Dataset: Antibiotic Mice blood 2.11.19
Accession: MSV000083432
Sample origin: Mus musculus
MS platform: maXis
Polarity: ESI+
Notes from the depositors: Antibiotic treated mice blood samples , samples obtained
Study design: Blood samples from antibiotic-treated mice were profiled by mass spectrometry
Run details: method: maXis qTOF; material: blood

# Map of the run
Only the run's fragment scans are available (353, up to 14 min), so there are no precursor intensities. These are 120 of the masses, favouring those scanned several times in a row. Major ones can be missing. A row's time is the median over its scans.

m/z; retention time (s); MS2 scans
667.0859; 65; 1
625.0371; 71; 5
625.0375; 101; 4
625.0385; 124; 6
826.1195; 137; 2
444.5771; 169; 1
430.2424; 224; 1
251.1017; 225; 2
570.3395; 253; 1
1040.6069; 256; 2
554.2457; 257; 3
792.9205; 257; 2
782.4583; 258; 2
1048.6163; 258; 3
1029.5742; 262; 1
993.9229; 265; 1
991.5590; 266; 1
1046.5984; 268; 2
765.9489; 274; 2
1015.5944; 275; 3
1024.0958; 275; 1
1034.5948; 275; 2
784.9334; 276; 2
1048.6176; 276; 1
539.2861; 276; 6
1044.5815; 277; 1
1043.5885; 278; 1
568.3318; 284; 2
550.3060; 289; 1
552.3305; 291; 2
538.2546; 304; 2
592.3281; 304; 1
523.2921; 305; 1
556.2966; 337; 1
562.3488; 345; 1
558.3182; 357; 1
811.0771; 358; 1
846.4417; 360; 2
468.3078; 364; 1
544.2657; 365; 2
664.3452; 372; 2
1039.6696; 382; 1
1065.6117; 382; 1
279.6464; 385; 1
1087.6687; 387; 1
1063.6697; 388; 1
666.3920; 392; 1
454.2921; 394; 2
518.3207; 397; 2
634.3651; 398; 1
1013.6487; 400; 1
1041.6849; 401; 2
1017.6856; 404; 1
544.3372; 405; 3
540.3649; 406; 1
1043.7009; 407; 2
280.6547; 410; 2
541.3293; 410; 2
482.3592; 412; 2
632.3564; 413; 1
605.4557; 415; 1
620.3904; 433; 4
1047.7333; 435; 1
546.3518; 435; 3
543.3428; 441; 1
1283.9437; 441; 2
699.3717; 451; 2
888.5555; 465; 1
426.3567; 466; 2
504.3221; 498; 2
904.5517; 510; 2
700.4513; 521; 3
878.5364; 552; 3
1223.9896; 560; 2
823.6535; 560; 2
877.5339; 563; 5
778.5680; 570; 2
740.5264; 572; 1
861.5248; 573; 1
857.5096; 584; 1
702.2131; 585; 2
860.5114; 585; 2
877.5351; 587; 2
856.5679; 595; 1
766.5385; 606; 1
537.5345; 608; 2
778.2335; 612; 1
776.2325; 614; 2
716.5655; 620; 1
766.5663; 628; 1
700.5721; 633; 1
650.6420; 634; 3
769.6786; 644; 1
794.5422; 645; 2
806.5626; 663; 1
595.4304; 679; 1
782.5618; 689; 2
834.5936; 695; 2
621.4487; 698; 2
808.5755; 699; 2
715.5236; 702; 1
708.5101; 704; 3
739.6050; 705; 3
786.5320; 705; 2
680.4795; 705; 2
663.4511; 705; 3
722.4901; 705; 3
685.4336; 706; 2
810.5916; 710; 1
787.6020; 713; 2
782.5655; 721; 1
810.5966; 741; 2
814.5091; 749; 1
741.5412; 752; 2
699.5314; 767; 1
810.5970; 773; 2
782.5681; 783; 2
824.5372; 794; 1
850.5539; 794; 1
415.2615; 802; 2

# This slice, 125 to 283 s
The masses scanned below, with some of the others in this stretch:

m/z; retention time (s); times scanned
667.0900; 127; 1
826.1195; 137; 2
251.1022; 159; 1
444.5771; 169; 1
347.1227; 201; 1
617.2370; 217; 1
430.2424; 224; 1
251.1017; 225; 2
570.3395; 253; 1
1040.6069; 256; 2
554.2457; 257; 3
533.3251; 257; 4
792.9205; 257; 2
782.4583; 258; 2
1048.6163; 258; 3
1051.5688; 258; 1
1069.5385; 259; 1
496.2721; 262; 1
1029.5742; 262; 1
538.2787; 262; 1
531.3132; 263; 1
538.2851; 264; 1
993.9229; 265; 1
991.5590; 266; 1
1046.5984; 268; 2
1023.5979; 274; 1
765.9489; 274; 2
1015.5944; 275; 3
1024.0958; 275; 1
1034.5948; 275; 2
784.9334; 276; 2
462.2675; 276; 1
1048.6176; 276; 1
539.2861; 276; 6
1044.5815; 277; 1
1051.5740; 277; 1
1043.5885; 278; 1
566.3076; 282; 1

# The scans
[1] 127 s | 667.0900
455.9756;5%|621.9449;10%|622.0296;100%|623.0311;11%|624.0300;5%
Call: Precursor loses C2H7N to 622.0296.

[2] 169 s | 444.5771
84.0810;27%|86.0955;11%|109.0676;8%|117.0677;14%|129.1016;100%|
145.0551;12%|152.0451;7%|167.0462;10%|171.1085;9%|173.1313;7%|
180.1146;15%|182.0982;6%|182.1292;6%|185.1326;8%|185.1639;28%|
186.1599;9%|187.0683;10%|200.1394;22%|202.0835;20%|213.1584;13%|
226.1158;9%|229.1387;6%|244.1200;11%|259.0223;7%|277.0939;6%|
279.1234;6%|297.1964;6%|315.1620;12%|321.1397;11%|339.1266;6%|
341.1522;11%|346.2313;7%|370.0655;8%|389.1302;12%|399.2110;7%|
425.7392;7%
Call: Low-mass fragments fit 86.0955 C5H12N+, 84.0810 C5H10N+. Possible markers: 84.0810 (lysine or pipecolate immonium).

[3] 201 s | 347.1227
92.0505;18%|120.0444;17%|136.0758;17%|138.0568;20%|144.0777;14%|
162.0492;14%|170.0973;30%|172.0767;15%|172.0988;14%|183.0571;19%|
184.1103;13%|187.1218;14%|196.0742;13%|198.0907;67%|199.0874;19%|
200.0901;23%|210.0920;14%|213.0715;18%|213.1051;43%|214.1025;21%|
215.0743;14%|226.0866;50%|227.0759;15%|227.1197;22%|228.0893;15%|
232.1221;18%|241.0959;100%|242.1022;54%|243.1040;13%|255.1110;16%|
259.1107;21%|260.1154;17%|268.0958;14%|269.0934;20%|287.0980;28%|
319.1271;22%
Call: Precursor loses CO to 319.1271. Low-mass fragments fit 92.0505 C6H6N+.

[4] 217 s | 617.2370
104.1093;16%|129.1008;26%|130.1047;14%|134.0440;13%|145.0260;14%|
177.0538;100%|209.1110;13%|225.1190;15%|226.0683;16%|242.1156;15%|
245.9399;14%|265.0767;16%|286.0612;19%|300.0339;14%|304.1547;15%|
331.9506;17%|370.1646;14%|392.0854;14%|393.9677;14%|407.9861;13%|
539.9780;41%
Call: Tentative composition C30H37N2O12+. A better scan would help confirm this.
Assigned peaks:
  m/z 129.1008 C6H13N2O+
  m/z 134.0440 C4H8NO4+
  m/z 177.0538 C10H9O3+
  m/z 209.1110 C7H17N2O5+
  m/z 242.1156 C15H16NO2+
  m/z 286.0612 C19H10O3+•
  m/z 300.0339 C11H10NO9+
  m/z 304.1547 C17H22NO4+
  m/z 370.1646 C21H24NO5+
Possible structures for C30H36N2O12 [M+H]+ (probability):
  COc1cc(C=CC(=O)NCCCCNC(=O)C=Cc2ccc(OC3OC(C(=O)O)C(O)C(O)C3O)c(OC)c2)ccc1O (in silico) 0.11
  not listed 0.89

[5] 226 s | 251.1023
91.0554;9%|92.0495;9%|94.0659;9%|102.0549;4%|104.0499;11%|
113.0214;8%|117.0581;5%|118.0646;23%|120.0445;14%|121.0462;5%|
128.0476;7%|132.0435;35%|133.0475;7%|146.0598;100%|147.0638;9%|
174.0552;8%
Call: Tentative composition C12H15N2O4+.
Assigned peaks:
  m/z 92.0495 C6H6N+
  m/z 94.0659 C6H8N+
  m/z 104.0499 C7H6N+
  m/z 118.0646 C8H8N+
  m/z 120.0445 C7H6NO+
  m/z 132.0435 C8H6NO+
  m/z 146.0598 C9H8NO+
  m/z 174.0552 C10H8NO2+ (C2H7NO2 lost)

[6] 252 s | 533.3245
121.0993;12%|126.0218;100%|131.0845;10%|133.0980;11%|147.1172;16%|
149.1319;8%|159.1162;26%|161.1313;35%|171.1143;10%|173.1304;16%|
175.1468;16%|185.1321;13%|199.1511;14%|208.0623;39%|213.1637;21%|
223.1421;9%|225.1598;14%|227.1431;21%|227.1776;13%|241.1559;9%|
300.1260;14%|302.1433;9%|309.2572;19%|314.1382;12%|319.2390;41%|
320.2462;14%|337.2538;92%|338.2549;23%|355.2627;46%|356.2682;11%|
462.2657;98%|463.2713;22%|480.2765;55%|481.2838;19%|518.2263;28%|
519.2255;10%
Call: [M+NH4]+ of C26H45NO7S; best candidate, uncertain: taurohyocholic acid, CC(CCC(=O)NCCS(=O)(=O)O)C1CCC2C3C(O)C(O)C4CC(O)CCC4(C)C3CCC12C. Class: Steroids and steroid derivatives.
Assigned peaks:
  m/z 126.0218 C2H8NO3S+
  m/z 131.0845 C10H11+
  m/z 133.0980 C5H13N2O2+
  m/z 147.1172 C11H15+
  m/z 149.1319 C11H17+
  m/z 159.1162 C12H15+
  m/z 161.1313 C12H17+
  m/z 175.1468 C13H19+
  m/z 185.1321 C14H17+
  m/z 199.1511 C12H23S+
  m/z 208.0623 C7H14NO4S+
  m/z 213.1637 C16H21+
  m/z 223.1421 C12H19N2O2+
  m/z 225.1598 C12H21N2O2+
  m/z 227.1431 C16H19O+
  m/z 227.1776 C17H23+
  m/z 241.1559 C12H21N2O3+
  m/z 300.1260 C14H22NO4S+
  m/z 302.1433 C14H24NO4S+
  m/z 309.2572 C23H33+
  m/z 355.2627 C24H35O2+
  m/z 462.2657 C26H40NO4S+
  m/z 480.2765 C26H42NO5S+ (2 H2O + NH3 lost)
  m/z 481.2838 C26H43NO5S+•
Possible structures for C26H45NO7S [M+NH4]+ (probability):
  taurohyocholic acid, CC(CCC(=O)NCCS(=O)(=O)O)C1CCC2C3C(O)C(O)C4CC(O)CCC4(C)C3CCC12C 0.67
  CC(CCC(=O)NCCS(=O)(=O)O)C1CCC2C3(O)CCC4CC(O)CCC4(C)C3CC(O)C12C 0.05
  not listed 0.28

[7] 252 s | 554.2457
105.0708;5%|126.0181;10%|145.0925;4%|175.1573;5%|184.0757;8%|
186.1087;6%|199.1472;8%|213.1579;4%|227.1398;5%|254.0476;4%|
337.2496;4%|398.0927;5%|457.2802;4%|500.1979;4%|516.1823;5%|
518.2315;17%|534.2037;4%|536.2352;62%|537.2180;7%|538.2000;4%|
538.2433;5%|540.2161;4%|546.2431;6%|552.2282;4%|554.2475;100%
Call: Precursor loses NH3 to 537.2180, H2O to 536.2352. Low-mass fragments fit 126.0181 C5H4NO3+, 105.0708 C8H9+.

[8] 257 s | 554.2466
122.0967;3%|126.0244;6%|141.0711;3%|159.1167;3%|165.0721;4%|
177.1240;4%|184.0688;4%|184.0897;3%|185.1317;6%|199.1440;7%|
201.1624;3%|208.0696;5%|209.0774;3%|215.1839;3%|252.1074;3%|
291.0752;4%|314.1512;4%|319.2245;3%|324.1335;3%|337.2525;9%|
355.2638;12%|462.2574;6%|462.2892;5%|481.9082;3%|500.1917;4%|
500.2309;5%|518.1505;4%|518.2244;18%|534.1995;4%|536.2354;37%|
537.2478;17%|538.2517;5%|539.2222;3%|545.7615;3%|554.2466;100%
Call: Precursor loses H2O to 536.2354, 2 H2O to 518.2244. Low-mass fragments fit 159.1167 C12H15+, 122.0967 C8H12N+.

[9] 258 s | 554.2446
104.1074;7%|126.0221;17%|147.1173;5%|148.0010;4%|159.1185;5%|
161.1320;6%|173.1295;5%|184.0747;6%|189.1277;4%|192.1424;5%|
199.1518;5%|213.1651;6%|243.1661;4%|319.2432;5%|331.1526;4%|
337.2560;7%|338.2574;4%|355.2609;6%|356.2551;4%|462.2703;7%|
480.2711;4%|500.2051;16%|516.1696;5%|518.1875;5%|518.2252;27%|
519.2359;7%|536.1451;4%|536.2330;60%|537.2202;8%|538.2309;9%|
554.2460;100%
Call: Precursor loses NH3 to 537.2202, H2O to 536.2330, 2 H2O to 518.2252. Low-mass fragments fit 161.1320 C12H17+, 147.1173 C11H15+, 104.1074 C5H14NO+.

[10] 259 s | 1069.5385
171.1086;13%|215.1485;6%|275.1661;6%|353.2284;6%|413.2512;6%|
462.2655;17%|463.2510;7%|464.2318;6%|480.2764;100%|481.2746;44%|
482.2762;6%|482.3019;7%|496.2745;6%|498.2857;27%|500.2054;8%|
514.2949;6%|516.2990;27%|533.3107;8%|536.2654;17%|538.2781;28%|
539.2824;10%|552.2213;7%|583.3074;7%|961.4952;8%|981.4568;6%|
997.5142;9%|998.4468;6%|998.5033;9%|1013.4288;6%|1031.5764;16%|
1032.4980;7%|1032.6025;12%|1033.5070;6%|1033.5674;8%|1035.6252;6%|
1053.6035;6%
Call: Tentative composition C52H90KN2O14S2+. This ion alone may not settle the call.
Assigned peaks:
  m/z 275.1661 C14H27O3S+
  m/z 981.4568 C47H78KN2O13S2+ (C5H12O lost)
  m/z 998.5033 C49H85KNO13S2+ (C3H5NO lost)

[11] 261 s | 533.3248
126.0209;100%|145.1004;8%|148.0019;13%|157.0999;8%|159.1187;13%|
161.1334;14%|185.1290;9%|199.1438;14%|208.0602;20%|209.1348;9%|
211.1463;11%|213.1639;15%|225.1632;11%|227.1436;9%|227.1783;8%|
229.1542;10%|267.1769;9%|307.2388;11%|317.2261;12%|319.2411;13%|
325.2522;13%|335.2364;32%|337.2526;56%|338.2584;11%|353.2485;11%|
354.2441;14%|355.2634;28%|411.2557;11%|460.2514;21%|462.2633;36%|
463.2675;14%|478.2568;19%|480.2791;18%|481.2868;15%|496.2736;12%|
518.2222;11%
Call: Ion C26H49N2O7S+, likely [M+NH4]+ of C26H45NO7S; structure open. Class: Steroids and steroid derivatives.
Assigned peaks:
  m/z 145.1004 C11H13+
  m/z 157.0999 C12H13+
  m/z 159.1187 C9H19S+
  m/z 185.1290 C9H17N2O2+
  m/z 199.1438 C10H19N2O2+
  m/z 208.0602 C10H10NO4+
  m/z 209.1348 C13H21S+
  m/z 211.1463 C16H19+
  m/z 213.1639 C16H21+
  m/z 225.1632 C17H21+
  m/z 227.1436 C16H19O+
  m/z 227.1783 C17H23+
  m/z 229.1542 C11H21N2O3+
  m/z 267.1769 C16H27OS+
  m/z 317.2261 C16H33N2O2S+
  m/z 325.2522 C23H33O+
  m/z 411.2557 C23H39O4S+
  m/z 460.2514 C23H40O7S+•
  m/z 480.2791 C26H42NO5S+ (2 H2O + NH3 lost)
  m/z 481.2868 C26H43NO5S+•
Possible structures for C26H45NO7S [M+NH4]+ (probability):
  taurohyocholic acid, CC(CCC(=O)NCCS(=O)(=O)O)C1CCC2C3C(O)C(O)C4CC(O)CCC4(C)C3CCC12C 0.20
  CC(CCC(=O)NCCS(=O)(=O)O)C1CCC2C3(O)CCC4CC(O)CCC4(C)C3CC(O)C12C 0.09
  CC(CCC(=O)NCCS(=O)(=O)O)C1CCC2(O)C3C(O)CC4CC(O)CCC4(C)C3CCC12C 0.07
  Taurocholic acid, CC(CCC(=O)NCCS(=O)(=O)O)C1CCC2C3C(O)CC4CC(O)CCC4(C)C3CC(O)C12C 0.04
  not listed 0.60

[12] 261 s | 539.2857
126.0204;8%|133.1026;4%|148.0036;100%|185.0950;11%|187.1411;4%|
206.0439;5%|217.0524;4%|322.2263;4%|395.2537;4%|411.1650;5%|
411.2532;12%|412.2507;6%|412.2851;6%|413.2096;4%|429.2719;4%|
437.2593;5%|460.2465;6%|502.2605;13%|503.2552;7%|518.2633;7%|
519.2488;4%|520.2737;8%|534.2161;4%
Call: Tentative composition C26H45NNaO7S+. The selected precursor is its M+1 isotope peak.

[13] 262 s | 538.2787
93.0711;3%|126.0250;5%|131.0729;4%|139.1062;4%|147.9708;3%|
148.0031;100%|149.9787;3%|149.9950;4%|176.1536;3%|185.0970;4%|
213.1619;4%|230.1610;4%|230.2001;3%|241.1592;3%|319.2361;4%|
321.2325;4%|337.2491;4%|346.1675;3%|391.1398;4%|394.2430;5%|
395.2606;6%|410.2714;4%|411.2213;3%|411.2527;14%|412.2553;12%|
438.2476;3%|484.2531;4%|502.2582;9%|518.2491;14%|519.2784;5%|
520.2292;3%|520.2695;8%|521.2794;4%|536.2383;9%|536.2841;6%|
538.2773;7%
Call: Ion C26H45NNaO7S+, likely [M+Na]+ of C26H45NO7S; structure open. Class: Steroids and steroid derivatives.
Assigned peaks:
  m/z 394.2430 C22H36NO3S+
  m/z 520.2695 C26H43NNaO6S+ (H2O lost)
  m/z 538.2773 C26H45NNaO7S+ (precursor)
Possible structures for C26H45NO7S [M+Na]+ (probability):
  taurohyocholic acid, CC(CCC(=O)NCCS(=O)(=O)O)C1CCC2C3C(O)C(O)C4CC(O)CCC4(C)C3CCC12C 0.07
  CC(CCC(=O)NCCS(=O)(=O)O)C1CCC2C3C(O)CC4CC(O)CCC4(C)C3(O)CCC12C 0.05
  CC(CCC(=O)NCCS(=O)(=O)O)C1CCC2C3(O)CCC4CC(O)CCC4(C)C3CC(O)C12C 0.04
  CC(CCC(=O)NCCS(=O)(=O)O)C1CCC2C3CC(O)C4CC(O)CCC4(C)C3CC(O)C12C 0.03
  not listed 0.81

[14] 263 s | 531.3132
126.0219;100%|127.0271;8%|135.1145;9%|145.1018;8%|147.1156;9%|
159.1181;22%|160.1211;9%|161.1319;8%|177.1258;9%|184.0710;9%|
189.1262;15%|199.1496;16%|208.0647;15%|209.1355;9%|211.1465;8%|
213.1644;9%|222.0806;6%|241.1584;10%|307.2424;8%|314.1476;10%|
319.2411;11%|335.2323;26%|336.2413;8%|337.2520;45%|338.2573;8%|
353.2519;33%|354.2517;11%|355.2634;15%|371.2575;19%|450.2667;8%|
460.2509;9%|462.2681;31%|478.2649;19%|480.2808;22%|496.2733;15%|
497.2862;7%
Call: Precursor loses H2O + NH3 to 496.2733. Low-mass fragments fit 161.1319 C12H17+, 145.1018 C11H13+.

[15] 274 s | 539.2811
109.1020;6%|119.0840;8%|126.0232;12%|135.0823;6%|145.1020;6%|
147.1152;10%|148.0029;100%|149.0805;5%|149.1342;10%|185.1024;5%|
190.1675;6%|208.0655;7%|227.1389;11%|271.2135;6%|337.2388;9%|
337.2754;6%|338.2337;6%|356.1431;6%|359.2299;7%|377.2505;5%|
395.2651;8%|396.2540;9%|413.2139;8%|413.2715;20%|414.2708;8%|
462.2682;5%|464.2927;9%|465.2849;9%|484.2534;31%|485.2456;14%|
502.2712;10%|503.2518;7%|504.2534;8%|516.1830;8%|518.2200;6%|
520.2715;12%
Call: Low-mass fragments fit 145.1020 C11H13+, 109.1020 C8H13+.

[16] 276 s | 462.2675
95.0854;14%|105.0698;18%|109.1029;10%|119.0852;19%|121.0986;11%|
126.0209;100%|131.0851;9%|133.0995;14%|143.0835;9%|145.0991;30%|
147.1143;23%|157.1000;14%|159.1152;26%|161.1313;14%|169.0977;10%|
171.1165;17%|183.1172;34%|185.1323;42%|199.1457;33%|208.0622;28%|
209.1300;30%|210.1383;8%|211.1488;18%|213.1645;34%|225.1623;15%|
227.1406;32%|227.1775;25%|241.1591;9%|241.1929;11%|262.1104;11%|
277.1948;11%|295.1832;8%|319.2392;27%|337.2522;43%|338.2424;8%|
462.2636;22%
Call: Tentative composition C26H40NO4S+.
Assigned peaks:
  m/z 95.0854 C7H11+
  m/z 105.0698 C8H9+
  m/z 119.0852 C9H11+
  m/z 126.0209 C2H8NO3S+
  m/z 131.0851 C10H11+
  m/z 157.1000 C12H13+
  m/z 159.1152 C12H15+
  m/z 161.1313 C12H17+
  m/z 171.1165 C13H15+
  m/z 183.1172 C14H15+
  m/z 185.1323 C14H17+
  m/z 208.0622 C7H14NO4S+
  m/z 211.1488 C16H19+
  m/z 213.1645 C16H21+
  m/z 225.1623 C17H21+
  m/z 227.1775 C17H23+
  m/z 241.1591 C17H21O+
  m/z 241.1929 C18H25+
  m/z 262.1104 C11H20NO4S+
  m/z 277.1948 C21H25+
  m/z 319.2392 C24H31+
  m/z 337.2522 C24H33O+
  m/z 462.2636 C26H40NO4S+ (precursor)

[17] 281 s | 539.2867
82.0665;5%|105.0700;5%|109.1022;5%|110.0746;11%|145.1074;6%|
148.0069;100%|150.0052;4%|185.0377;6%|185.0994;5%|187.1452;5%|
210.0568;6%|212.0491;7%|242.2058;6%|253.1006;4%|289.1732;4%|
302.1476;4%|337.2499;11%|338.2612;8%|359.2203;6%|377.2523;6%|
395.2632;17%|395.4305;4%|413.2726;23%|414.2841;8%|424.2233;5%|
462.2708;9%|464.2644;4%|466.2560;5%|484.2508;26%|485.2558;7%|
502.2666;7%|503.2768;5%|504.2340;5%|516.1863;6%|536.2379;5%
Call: Low-mass fragments fit 145.1074 C5H13N4O+, 105.0700 C8H9+.

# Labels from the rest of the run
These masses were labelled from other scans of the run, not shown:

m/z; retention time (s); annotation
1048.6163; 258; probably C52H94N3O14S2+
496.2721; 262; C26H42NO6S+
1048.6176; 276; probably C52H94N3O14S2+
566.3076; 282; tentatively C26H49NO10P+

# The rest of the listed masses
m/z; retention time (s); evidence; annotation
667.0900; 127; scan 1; unknown
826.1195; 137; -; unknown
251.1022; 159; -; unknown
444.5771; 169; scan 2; unknown
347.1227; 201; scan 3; unknown
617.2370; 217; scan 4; tentatively C30H37N2O12+
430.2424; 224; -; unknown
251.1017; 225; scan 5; tentatively C12H15N2O4+
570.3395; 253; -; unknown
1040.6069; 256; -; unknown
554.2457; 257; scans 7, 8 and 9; unknown
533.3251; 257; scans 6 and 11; tentatively taurohyocholic acid, C26H45NO7S [M+NH4]+
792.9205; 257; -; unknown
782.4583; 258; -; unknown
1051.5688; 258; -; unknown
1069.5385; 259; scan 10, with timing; probably [2M+K]+ of the molecule that gives 538.2787 (C26H45NO7S)
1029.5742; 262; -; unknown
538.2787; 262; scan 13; probably C26H45NO7S [M+Na]+
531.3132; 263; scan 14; unknown
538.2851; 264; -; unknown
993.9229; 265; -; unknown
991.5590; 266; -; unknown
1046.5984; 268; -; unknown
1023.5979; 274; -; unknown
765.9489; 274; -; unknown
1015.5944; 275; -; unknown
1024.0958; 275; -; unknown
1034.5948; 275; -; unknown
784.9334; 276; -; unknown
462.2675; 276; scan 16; tentatively C26H40NO4S+
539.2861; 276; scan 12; perhaps an isotope peak of C26H45NNaO7S+
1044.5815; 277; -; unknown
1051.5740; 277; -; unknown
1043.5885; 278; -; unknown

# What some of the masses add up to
- At 262 s, 2 masses probably come from one molecule, C26H45NO7S: 538.2787 [M+Na]+ and 1069.5385 [2M+K]+.